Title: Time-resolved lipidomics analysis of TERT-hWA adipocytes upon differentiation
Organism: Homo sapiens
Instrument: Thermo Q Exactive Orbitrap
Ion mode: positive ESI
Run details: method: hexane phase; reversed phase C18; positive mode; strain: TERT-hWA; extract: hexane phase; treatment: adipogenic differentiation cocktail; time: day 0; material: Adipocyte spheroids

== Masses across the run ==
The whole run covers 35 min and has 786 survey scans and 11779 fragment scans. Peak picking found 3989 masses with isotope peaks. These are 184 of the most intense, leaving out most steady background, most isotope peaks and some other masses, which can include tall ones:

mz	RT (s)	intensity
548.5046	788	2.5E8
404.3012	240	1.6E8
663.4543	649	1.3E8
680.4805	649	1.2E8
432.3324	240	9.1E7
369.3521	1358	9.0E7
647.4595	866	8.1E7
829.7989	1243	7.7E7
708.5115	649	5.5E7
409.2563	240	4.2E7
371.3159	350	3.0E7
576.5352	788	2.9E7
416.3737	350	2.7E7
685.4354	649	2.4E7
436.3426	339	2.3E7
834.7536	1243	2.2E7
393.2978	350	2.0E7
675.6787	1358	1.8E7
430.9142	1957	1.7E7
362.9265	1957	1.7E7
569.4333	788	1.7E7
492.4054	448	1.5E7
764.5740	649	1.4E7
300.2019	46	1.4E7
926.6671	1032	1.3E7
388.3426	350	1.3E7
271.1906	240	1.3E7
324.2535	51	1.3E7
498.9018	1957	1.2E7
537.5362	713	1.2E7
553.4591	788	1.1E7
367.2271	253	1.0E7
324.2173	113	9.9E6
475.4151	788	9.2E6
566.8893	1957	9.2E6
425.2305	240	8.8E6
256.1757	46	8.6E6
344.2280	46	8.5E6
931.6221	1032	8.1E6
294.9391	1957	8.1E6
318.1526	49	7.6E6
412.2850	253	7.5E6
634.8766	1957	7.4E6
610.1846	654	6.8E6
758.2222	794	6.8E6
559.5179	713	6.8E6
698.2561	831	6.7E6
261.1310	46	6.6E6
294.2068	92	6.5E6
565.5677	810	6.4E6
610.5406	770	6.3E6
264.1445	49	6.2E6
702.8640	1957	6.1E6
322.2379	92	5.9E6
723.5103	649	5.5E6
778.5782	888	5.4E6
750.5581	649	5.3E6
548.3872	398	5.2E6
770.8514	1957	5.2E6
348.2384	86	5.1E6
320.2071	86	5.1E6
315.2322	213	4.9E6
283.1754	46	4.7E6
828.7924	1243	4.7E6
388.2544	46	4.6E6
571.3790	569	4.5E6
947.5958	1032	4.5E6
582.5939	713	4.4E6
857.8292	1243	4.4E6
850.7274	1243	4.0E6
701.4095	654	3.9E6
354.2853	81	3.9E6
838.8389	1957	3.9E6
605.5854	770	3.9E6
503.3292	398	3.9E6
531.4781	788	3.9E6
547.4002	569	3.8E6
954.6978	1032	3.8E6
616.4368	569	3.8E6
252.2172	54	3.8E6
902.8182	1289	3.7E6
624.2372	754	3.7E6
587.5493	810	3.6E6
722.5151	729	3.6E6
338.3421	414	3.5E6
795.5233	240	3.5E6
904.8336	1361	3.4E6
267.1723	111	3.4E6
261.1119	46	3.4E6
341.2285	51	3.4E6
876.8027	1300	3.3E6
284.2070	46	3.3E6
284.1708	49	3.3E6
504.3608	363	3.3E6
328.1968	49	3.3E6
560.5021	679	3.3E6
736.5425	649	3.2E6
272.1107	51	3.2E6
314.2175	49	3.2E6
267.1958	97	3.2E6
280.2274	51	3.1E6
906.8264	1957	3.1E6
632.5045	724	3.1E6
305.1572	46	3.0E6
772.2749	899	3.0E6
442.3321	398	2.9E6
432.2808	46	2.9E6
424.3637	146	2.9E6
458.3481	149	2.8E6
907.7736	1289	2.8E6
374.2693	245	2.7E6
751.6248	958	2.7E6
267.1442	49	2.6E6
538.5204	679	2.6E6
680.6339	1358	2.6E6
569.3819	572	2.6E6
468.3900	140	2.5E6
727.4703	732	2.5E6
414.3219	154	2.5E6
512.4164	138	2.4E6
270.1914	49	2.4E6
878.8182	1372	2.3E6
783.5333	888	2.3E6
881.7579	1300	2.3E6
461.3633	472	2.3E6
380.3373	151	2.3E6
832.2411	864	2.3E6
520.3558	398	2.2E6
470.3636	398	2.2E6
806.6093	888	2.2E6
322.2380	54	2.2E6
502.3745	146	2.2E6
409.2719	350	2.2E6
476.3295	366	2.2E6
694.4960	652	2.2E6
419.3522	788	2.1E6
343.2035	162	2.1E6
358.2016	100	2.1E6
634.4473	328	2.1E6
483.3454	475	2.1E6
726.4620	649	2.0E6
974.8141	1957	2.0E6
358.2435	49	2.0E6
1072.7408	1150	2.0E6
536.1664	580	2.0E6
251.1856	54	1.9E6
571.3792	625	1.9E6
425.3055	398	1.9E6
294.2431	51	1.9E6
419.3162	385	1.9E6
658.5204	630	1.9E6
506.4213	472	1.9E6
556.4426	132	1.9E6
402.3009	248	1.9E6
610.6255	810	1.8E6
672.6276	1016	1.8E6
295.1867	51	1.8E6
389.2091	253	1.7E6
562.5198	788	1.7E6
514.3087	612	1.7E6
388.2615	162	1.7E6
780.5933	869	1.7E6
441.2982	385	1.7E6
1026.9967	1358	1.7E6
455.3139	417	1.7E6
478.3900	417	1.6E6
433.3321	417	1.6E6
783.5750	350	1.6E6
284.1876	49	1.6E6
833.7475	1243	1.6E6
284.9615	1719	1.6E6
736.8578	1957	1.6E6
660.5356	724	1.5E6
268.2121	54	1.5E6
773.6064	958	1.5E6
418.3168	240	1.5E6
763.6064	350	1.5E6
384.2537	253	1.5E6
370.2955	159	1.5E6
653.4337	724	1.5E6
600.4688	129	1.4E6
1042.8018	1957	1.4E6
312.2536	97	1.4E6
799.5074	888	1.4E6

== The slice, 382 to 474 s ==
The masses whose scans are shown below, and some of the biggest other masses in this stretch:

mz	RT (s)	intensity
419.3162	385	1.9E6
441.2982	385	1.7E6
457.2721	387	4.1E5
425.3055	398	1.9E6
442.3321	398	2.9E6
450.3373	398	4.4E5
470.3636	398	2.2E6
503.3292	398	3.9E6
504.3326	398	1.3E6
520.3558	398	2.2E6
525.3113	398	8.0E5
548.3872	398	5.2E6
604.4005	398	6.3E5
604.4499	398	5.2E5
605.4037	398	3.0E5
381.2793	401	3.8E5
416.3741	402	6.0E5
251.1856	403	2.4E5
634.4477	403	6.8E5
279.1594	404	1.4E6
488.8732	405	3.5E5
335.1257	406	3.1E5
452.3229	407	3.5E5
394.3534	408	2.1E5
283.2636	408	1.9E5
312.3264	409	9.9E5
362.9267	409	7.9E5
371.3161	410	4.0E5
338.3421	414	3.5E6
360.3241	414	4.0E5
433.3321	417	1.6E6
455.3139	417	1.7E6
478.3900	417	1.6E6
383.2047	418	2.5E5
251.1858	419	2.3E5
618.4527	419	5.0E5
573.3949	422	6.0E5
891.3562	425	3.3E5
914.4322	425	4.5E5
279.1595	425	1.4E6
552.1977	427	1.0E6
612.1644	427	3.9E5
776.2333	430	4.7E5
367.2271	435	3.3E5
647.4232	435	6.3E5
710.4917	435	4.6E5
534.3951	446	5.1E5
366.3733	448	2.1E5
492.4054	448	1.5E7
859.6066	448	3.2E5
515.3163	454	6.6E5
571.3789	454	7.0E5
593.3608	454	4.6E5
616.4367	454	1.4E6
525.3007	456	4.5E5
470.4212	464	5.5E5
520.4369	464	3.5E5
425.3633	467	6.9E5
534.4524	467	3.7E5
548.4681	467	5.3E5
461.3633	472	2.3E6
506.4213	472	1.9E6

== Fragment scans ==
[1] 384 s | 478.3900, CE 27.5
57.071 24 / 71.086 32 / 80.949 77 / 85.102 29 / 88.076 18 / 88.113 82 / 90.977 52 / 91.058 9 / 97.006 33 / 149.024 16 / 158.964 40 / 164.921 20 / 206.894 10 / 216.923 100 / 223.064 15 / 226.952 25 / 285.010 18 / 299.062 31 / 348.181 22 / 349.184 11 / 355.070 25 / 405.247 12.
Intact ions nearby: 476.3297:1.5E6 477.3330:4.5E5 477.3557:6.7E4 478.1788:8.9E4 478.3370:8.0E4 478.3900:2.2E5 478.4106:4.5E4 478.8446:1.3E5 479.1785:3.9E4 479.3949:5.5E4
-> Ion formula probably C29H52NO4+. A better scan would help confirm this. Much of the strong signal is not assigned to this ion. The spectrum may be mixed.

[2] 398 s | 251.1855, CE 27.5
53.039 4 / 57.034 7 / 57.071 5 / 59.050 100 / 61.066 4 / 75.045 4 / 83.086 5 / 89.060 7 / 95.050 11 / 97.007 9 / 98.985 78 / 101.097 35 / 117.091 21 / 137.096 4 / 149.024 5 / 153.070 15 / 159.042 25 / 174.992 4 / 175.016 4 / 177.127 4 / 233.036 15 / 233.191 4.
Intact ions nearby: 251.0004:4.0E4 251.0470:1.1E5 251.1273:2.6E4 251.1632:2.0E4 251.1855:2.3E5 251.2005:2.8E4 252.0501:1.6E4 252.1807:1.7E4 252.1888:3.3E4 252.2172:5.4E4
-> Ion C12H27O5+, likely [M+H]+ of C12H26O5; structure open. Class: Organooxygen compounds.
Fragment ions: 53.039 = C4H5+; 57.034 = C3H5O+; 57.071 = C4H9+; 59.050 = C3H7O+; 61.066 = C3H9O+; 83.086 = C6H11+; 89.060 = C4H9O2+; 95.050 = C6H7O+; 101.097 = C6H13O+; 117.091 = C6H13O2+
Possible structures for C12H26O5 [M+H]+ (probability): Tetrapropylene glycol, CC(O)COC(C)COC(C)COC(C)CO 31%; 1-[2-[2-(2-hydroxypropoxy)propoxy]propoxy]propan-2-ol, CC(O)COCC(C)OCC(C)OCC(C)O 6%; 3-[3-[3-(3-hydroxypropoxy)propoxy]propoxy]propan-1-ol, OCCCOCCCOCCCOCCCO 5%; CC(O)COC(C)COCC(C)OCC(C)O 3%; not listed 55%

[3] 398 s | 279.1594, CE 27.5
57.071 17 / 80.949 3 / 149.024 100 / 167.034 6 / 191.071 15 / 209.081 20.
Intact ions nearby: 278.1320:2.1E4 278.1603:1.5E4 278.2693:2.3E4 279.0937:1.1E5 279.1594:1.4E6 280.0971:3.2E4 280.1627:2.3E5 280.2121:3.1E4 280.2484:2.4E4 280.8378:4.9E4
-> Ion C16H23O4+, likely [M+H]+ of C16H22O4; structure open. Class: Benzene and substituted derivatives.
Fragment ions: 57.071 = C4H9+; 149.024 = C8H5O3+; 167.034 = C8H7O4+; 191.071 = C11H11O3+ (C5H12O lost); 209.081 = C11H13O4+ (C5H10 lost)
Possible structures for C16H22O4 [M+H]+ (probability): 2-O-pentan-2-yl 1-O-propyl benzene-1,2-dicarboxylate, CCCOC(=O)c1ccccc1C(=O)OC(C)CCC 6%; Dibutyl phthalate, CCCCOC(=O)c1ccccc1C(=O)OCCCC 4%; Diisobutyl phthalate, CC(C)COC(=O)c1ccccc1C(=O)OCC(C)C 3%; not listed 87%

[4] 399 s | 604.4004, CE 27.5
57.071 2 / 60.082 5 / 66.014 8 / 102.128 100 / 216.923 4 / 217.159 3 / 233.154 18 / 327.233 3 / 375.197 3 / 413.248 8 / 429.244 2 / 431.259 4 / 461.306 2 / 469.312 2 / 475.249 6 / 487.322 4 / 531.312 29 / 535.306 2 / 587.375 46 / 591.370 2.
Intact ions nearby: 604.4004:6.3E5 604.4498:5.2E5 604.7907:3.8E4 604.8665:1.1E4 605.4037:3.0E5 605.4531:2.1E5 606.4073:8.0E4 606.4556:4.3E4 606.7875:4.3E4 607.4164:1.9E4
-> Level 4: C38H54NO5+.
Fragment ions: 233.154 = C15H21O2+; 413.248 = C29H33O2+; 475.249 = C30H35O5+; 531.312 = C34H43O5+ (C4H11N lost); 587.375 = C38H51O5+ (NH3 lost)

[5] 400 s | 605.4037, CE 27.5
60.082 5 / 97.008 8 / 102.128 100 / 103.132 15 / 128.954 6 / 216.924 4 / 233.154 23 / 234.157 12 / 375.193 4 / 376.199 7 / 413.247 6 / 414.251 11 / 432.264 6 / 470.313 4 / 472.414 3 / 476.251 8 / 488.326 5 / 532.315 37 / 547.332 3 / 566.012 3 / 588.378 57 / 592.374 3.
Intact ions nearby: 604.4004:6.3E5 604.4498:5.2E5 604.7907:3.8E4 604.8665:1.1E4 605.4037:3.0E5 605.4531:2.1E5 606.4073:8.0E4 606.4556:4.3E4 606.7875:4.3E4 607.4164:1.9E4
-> Precursor loses NH3 to 588.378. Fragments with one fitting formula: 102.128 C6H16N+. Formula: undetermined. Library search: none.

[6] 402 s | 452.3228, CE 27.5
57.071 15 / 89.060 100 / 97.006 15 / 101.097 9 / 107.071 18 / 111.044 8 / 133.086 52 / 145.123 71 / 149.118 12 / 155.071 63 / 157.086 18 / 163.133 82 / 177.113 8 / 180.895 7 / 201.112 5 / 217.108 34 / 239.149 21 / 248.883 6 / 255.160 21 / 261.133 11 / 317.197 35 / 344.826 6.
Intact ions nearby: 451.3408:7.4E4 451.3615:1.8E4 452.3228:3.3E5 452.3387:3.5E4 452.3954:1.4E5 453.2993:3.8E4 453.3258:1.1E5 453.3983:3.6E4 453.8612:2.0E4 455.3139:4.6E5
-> Likely Bis[2-(2-butoxyethoxy)ethyl] hexandioate, CCCCOCCOCCOC(=O)CCCCC(=O)OCCOCCOCCCC (C22H42O8, [M+NH4]+).
Fragment ions: 57.071 = C4H9+ (piece *CCCC); 89.060 = C4H9O2+; 101.097 = C6H13O+ (piece *CCOCCCC); 107.071 = C4H11O3+; 111.044 = C6H7O2+; 133.086 = C6H13O3+; 145.123 = C8H17O2+ (piece *CCOCCOCCCC); 149.118 = C7H17O3+; 155.071 = C8H11O3+; 157.086 = C8H13O3+; 163.133 = C8H19O3+ (piece *OCCOCCOCCCC); 177.113 = C8H17O4+; 201.112 = C10H17O4+; 217.108 = C10H17O5+; 239.149 = C10H23O6+
Possible structures for C22H42O8 [M+NH4]+ (probability): Bis[2-(2-butoxyethoxy)ethyl] hexandioate, CCCCOCCOCCOC(=O)CCCCC(=O)OCCOCCOCCCC 71%; not listed 29%

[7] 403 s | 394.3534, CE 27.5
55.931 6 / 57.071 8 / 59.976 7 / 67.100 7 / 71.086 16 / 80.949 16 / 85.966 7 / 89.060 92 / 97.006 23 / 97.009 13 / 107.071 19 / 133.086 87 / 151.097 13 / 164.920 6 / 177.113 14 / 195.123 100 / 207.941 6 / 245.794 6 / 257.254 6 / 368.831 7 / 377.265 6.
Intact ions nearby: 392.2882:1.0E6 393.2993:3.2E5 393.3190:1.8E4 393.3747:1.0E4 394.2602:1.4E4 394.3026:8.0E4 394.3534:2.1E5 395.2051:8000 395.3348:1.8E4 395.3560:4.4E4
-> Ion C21H48NO5+, likely [M+NH4]+ of C21H44O5; structure open. Class: Organooxygen compounds.
Fragment ions: 57.071 = C4H9+; 71.086 = C5H11+; 107.071 = C4H11O3+; 151.097 = C6H15O4+; 195.123 = C8H19O5+
Possible structures for C21H44O5 [M+NH4]+ (probability): 2-[2-[2-(2-tridecoxyethoxy)ethoxy]ethoxy]ethanol, CCCCCCCCCCCCCOCCOCCOCCOCCO 13%; 2-[2-[2-(2-tridecan-7-yloxyethoxy)ethoxy]ethoxy]ethanol, CCCCCCC(CCCCCC)OCCOCCOCCOCCO 6%; CCCCCCCCCCCC(C)OCCOCCOCCOCCO (in silico) 4%; not listed 77%

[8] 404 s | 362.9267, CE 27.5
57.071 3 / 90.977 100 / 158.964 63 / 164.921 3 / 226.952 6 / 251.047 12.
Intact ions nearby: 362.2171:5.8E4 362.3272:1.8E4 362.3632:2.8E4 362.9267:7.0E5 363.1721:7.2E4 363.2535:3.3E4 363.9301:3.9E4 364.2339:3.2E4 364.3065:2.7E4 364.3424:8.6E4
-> Reads as salt cluster ion.

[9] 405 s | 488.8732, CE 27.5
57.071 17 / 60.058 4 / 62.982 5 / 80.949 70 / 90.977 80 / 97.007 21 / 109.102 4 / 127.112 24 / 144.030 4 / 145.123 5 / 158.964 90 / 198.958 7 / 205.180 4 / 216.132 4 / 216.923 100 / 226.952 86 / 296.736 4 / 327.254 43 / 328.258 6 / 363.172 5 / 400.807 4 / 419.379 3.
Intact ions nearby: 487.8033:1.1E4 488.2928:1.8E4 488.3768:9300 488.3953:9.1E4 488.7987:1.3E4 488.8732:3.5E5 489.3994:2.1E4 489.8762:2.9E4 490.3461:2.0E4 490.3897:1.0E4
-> Reads as inorganic or metal-containing ion.

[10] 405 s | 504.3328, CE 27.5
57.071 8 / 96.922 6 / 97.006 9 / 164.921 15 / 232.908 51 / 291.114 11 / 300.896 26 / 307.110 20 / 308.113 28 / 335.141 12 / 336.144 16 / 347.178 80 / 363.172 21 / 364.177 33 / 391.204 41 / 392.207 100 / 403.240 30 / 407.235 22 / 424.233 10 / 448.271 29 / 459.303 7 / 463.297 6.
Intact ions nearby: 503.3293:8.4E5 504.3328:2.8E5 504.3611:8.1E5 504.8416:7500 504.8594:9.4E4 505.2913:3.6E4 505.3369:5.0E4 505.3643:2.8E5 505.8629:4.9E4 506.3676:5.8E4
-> Composition C30H48O4P+; not identified further. The selected precursor is its M+1 isotope peak. The spectrum may be mixed.

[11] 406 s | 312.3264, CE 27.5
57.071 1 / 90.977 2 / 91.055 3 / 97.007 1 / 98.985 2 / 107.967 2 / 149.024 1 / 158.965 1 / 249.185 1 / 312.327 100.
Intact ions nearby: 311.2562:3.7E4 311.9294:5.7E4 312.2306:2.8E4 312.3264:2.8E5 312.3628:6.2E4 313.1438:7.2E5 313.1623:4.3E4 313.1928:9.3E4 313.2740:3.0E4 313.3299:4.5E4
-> Ion formula probably C20H42NO+. A better scan would help confirm this.

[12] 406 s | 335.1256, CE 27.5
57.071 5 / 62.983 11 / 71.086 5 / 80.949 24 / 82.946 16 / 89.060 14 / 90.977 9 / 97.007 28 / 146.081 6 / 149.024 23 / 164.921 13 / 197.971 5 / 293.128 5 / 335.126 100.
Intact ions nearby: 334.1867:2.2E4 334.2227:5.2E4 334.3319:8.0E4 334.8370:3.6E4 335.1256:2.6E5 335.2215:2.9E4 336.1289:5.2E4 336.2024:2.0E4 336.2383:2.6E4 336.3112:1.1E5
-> Composition C19H20NaO4+; not identified further. This ion alone may not settle the call.

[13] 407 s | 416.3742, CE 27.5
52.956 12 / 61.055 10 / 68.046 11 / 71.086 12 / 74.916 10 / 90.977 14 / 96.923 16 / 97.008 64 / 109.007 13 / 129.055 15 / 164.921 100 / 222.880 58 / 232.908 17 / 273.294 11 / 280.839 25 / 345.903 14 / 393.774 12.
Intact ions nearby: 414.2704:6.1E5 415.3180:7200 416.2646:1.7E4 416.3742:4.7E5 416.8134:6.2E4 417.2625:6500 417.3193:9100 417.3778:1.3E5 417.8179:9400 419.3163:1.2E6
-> Ion formula probably C24H50NO4+. A better scan would help confirm this. Much of the strong signal is not assigned to this ion.

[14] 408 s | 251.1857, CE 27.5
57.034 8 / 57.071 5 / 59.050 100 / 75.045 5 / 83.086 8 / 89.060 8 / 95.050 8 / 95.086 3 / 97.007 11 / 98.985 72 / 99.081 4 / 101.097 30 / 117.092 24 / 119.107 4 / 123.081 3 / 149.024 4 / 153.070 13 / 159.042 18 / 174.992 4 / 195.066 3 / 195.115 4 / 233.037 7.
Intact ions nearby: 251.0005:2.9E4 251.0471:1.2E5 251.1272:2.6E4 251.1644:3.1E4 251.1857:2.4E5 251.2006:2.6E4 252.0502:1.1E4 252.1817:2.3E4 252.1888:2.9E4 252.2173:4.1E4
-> Ion C12H27O5+, likely [M+H]+ of C12H26O5; structure open. Class: Organooxygen compounds.
Fragment ions: 57.034 = C3H5O+; 57.071 = C4H9+; 59.050 = C3H7O+; 75.045 = C3H7O2+; 83.086 = C6H11+; 89.060 = C4H9O2+; 95.050 = C6H7O+; 101.097 = C6H13O+; 117.092 = C6H13O2+
Possible structures for C12H26O5 [M+H]+ (probability): Tetrapropylene glycol, CC(O)COC(C)COC(C)COC(C)CO 31%; 1-[2-[2-(2-hydroxypropoxy)propoxy]propoxy]propan-2-ol, CC(O)COCC(C)OCC(C)OCC(C)O 6%; 3-[3-[3-(3-hydroxypropoxy)propoxy]propoxy]propan-1-ol, OCCCOCCCOCCCOCCCO 5%; CC(O)COC(C)COCC(C)OCC(C)O 3%; not listed 55%

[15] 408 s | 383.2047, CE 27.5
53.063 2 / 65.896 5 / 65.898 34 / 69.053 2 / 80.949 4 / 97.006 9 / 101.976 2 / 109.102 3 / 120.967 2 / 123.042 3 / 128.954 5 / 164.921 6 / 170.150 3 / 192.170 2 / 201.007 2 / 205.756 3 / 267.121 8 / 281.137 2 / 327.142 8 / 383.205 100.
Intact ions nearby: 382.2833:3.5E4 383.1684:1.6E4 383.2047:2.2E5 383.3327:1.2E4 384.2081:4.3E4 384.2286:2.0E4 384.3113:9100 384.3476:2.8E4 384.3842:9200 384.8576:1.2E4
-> Composition C18H32NaO7+; not identified further.

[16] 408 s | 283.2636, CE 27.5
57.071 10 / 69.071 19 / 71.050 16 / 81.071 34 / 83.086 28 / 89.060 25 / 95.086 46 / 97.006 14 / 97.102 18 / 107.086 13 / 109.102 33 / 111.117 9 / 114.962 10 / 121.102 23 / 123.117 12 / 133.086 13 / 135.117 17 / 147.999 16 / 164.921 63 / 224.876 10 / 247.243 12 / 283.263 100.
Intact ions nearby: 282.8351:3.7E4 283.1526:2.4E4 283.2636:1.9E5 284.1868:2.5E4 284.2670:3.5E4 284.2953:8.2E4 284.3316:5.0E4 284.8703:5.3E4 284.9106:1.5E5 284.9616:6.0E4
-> Ion C18H35O2+, likely [M+H]+ of C18H34O2; structure open.
Fragment ions: 57.071 = C4H9+; 69.071 = C5H9+; 71.050 = C4H7O+; 81.071 = C6H9+; 83.086 = C6H11+; 95.086 = C7H11+; 97.102 = C7H13+; 107.086 = C8H11+; 109.102 = C8H13+; 111.117 = C8H15+; 121.102 = C9H13+; 123.117 = C9H15+; 135.117 = C10H15+; 247.243 = C18H31+ (2 H2O lost); 283.263 = C18H35O2+ precursor

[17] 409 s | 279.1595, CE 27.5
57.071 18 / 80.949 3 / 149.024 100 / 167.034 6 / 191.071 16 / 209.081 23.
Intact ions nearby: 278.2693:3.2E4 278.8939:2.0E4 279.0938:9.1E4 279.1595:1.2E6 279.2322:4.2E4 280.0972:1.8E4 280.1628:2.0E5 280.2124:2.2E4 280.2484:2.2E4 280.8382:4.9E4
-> Ion C16H23O4+, likely [M+H]+ of C16H22O4; structure open. Class: Benzene and substituted derivatives.
Fragment ions: 57.071 = C4H9+; 149.024 = C8H5O3+; 167.034 = C8H7O4+; 191.071 = C11H11O3+ (C5H12O lost); 209.081 = C11H13O4+ (C5H10 lost)
Possible structures for C16H22O4 [M+H]+ (probability): 2-O-pentan-2-yl 1-O-propyl benzene-1,2-dicarboxylate, CCCOC(=O)c1ccccc1C(=O)OC(C)CCC 6%; Dibutyl phthalate, CCCCOC(=O)c1ccccc1C(=O)OCCCC 4%; Diisobutyl phthalate, CC(C)COC(=O)c1ccccc1C(=O)OCC(C)C 3%; not listed 87%

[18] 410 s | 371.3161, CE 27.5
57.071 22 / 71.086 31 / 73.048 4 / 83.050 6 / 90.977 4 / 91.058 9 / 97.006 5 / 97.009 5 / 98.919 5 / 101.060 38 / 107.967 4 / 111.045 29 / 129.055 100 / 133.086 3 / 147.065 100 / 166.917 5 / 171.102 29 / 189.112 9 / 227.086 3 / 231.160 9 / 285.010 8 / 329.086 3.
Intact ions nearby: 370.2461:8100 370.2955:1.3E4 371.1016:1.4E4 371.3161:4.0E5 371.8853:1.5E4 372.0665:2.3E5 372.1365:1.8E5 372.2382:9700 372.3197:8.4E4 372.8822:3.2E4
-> Formula C22H42O4, ion [M+H]+. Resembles Di(2-ethylhexyl) adipate (CCCCC(CC)COC(=O)CCCCC(=O)OCC(CC)CCCC) but not peak for peak; possibly an isomer. Belongs to Fatty Acyls.
Fragment ions: 57.071 = C4H9+; 71.086 = C5H11+; 101.060 = C5H9O2+; 111.045 = C6H7O2+; 129.055 = C6H9O3+; 147.065 = C6H11O4+

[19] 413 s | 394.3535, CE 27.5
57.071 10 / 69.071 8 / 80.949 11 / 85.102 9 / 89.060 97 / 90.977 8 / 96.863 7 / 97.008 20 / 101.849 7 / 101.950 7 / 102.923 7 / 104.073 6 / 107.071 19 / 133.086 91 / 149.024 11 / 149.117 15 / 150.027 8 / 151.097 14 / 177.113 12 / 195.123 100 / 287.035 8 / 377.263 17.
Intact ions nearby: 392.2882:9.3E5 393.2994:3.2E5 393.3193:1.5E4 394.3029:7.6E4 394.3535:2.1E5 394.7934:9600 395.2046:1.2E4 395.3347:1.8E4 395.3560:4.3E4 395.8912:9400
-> Ion C21H48NO5+, likely [M+NH4]+ of C21H44O5; structure open. Class: Organooxygen compounds.
Fragment ions: 57.071 = C4H9+; 69.071 = C5H9+; 85.102 = C6H13+; 107.071 = C4H11O3+; 149.117 = C7H17O3+; 151.097 = C6H15O4+; 195.123 = C8H19O5+
Possible structures for C21H44O5 [M+NH4]+ (probability): 2-[2-[2-(2-tridecoxyethoxy)ethoxy]ethoxy]ethanol, CCCCCCCCCCCCCOCCOCCOCCOCCO 13%; 2-[2-[2-(2-tridecan-7-yloxyethoxy)ethoxy]ethoxy]ethanol, CCCCCCC(CCCCCC)OCCOCCOCCOCCO 6%; CCCCCCCCCCCC(C)OCCOCCOCCOCCO (in silico) 4%; not listed 77%

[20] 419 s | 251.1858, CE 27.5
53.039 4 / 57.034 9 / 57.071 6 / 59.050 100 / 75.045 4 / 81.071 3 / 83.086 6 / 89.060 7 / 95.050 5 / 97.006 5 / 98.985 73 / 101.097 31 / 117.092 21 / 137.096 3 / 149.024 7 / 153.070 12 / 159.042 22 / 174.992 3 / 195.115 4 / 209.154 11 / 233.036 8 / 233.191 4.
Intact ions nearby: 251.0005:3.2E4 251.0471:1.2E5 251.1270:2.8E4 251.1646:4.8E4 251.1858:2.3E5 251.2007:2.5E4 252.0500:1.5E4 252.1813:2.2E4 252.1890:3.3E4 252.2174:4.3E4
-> Ion C12H27O5+, likely [M+H]+ of C12H26O5; structure open. Class: Organooxygen compounds.
Fragment ions: 53.039 = C4H5+; 57.034 = C3H5O+; 57.071 = C4H9+; 59.050 = C3H7O+; 83.086 = C6H11+; 89.060 = C4H9O2+; 95.050 = C6H7O+; 101.097 = C6H13O+; 117.092 = C6H13O2+
Possible structures for C12H26O5 [M+H]+ (probability): Tetrapropylene glycol, CC(O)COC(C)COC(C)COC(C)CO 31%; 1-[2-[2-(2-hydroxypropoxy)propoxy]propoxy]propan-2-ol, CC(O)COCC(C)OCC(C)OCC(C)O 6%; 3-[3-[3-(3-hydroxypropoxy)propoxy]propoxy]propan-1-ol, OCCCOCCCOCCCOCCCO 5%; CC(O)COC(C)COCC(C)OCC(C)O 3%; not listed 55%

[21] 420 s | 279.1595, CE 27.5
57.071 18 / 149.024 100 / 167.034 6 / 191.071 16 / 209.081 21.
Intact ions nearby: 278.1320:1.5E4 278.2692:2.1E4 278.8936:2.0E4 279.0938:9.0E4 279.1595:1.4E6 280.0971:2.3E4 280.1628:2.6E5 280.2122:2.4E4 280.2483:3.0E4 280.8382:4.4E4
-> Ion C16H23O4+, likely [M+H]+ of C16H22O4; structure open. Class: Benzene and substituted derivatives.
Fragment ions: 57.071 = C4H9+; 149.024 = C8H5O3+; 167.034 = C8H7O4+; 191.071 = C11H11O3+ (C5H12O lost); 209.081 = C11H13O4+ (C5H10 lost)
Possible structures for C16H22O4 [M+H]+ (probability): 2-O-pentan-2-yl 1-O-propyl benzene-1,2-dicarboxylate, CCCOC(=O)c1ccccc1C(=O)OC(C)CCC 6%; Dibutyl phthalate, CCCCOC(=O)c1ccccc1C(=O)OCCCC 4%; Diisobutyl phthalate, CC(C)COC(=O)c1ccccc1C(=O)OCC(C)C 3%; not listed 87%

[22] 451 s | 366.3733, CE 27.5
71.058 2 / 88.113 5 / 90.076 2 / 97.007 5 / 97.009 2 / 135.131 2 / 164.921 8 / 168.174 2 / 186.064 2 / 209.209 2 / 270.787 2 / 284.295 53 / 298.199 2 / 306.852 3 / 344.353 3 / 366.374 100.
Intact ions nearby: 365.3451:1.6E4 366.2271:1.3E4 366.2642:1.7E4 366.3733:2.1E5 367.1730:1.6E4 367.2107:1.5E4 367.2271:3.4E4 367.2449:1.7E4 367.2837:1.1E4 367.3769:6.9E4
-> Fragments with one fitting formula: 88.113 C5H14N+. Candidate ion formulas, none certain: C24H48NO+ 0.49. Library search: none.

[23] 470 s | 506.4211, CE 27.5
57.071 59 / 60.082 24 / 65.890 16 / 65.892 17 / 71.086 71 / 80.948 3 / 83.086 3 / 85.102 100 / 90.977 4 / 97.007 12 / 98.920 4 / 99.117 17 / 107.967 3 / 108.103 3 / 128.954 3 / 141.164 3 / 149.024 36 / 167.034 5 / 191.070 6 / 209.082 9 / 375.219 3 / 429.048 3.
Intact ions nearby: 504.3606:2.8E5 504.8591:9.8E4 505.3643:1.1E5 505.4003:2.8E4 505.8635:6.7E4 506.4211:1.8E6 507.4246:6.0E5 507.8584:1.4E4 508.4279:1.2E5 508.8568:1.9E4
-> Composition C31H56NO4+; not identified further.
Fragment ions: 57.071 = C4H9+; 71.086 = C5H11+; 85.102 = C6H13+; 99.117 = C7H15+; 149.024 = C8H5O3+; 167.034 = C8H7O4+; 191.070 = C11H11O3+; 209.082 = C11H13O4+

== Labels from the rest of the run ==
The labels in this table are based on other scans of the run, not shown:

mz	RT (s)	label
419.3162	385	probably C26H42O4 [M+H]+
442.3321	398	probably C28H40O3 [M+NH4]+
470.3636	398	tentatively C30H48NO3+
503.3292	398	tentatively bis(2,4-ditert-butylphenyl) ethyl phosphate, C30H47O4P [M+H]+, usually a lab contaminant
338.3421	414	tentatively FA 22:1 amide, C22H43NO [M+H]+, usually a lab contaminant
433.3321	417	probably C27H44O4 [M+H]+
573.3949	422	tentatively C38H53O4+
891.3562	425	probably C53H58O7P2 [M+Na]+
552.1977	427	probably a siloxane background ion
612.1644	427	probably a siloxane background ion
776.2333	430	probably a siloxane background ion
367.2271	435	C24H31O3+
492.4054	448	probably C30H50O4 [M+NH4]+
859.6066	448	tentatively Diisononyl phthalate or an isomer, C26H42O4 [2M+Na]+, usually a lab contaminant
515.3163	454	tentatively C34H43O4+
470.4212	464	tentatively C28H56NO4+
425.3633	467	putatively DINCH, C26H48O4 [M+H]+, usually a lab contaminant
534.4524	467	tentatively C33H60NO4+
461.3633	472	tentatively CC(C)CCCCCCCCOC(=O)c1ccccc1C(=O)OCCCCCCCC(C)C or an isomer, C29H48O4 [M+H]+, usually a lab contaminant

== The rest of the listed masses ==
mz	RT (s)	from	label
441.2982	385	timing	probably [M+Na]+ of the molecule that gives 419.3162 (C26H42O4)
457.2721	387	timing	probably [M+K]+ of the molecule that gives 419.3162 (C26H42O4)
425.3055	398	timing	probably [M+H]+ of the molecule that gives 442.3321 (C28H40O3)
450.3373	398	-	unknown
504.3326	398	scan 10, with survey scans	probably an isotope peak of 503.3292
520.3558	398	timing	probably [M+NH4]+ of the molecule that gives 503.3292 (tentatively bis(2,4-ditert-butylphenyl) ethyl phosphate), usually a lab contaminant
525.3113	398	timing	probably [M+Na]+ of the molecule that gives 503.3292 (tentatively bis(2,4-ditert-butylphenyl) ethyl phosphate), usually a lab contaminant
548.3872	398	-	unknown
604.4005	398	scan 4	C38H54NO5+
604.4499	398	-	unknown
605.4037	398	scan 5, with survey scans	probably an isotope peak of 604.4005
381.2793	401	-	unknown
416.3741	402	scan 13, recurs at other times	tentatively C24H50NO4+ (the spectrum may be mixed) (perhaps background, or a peak's tail)
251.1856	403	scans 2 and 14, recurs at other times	probably C12H26O5 [M+H]+ (perhaps background, or a peak's tail)
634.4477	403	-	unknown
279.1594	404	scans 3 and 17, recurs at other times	probably C16H22O4 [M+H]+ (perhaps background, or a peak's tail)
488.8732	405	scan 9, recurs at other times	probably an inorganic or metal-containing ion (perhaps background, or a peak's tail)
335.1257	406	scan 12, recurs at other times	probably C19H20NaO4+ (perhaps background, or a peak's tail)
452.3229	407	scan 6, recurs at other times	likely Bis[2-(2-butoxyethoxy)ethyl] hexandioate, C22H42O8 [M+NH4]+, usually a lab contaminant (perhaps background, or a peak's tail)
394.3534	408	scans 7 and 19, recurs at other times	probably C21H44O5 [M+NH4]+ (perhaps background, or a peak's tail)
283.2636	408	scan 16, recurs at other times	probably C18H34O2 [M+H]+ (perhaps background, or a peak's tail)
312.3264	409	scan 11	tentatively C20H42NO+
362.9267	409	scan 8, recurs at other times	probably a salt cluster ion (perhaps background, or a peak's tail)
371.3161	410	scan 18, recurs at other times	tentatively Di(2-ethylhexyl) adipate or an isomer, C22H42O4 [M+H]+, usually a lab contaminant (perhaps background, or a peak's tail)
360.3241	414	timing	probably [M+Na]+ of the molecule that gives 338.3421 (tentatively FA 22:1 amide), usually a lab contaminant
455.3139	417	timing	probably [M+Na]+ of the molecule that gives 433.3321 (C27H44O4)
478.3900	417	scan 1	tentatively C29H52NO4+ (the spectrum may be mixed)
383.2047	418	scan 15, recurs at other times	probably C18H32NaO7+ (perhaps background, or a peak's tail)
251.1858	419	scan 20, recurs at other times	probably C12H26O5 [M+H]+ (perhaps background, or a peak's tail)
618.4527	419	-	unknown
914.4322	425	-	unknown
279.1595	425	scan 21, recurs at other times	probably C16H22O4 [M+H]+ (perhaps background, or a peak's tail)
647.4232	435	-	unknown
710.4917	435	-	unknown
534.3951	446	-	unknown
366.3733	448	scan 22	unknown
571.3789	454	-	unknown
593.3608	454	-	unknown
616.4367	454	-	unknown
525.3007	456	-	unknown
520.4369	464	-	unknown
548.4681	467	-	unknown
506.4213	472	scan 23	C31H56NO4+

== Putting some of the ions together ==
- At 385 s, 3 masses probably come from one molecule, C26H42O4: 419.3162 [M+H]+, 441.2982 [M+Na]+ and 457.2721 [M+K]+.
- At 398 s, 3 masses probably come from one molecule, tentatively bis(2,4-ditert-butylphenyl) ethyl phosphate (C30H47O4P), usually a lab contaminant: 503.3292 [M+H]+, 525.3113 [M+Na]+ and 520.3558 [M+NH4]+.
- At 398 s, 2 masses probably come from one molecule, C28H40O3: 442.3321 [M+NH4]+ and 425.3055 [M+H]+.
- At 414 s, 2 masses probably come from one molecule, tentatively FA 22:1 amide (C22H43NO), usually a lab contaminant: 338.3421 [M+H]+ and 360.3241 [M+Na]+.
- At 417 s, 2 masses probably come from one molecule, C27H44O4: 433.3321 [M+H]+ and 455.3139 [M+Na]+.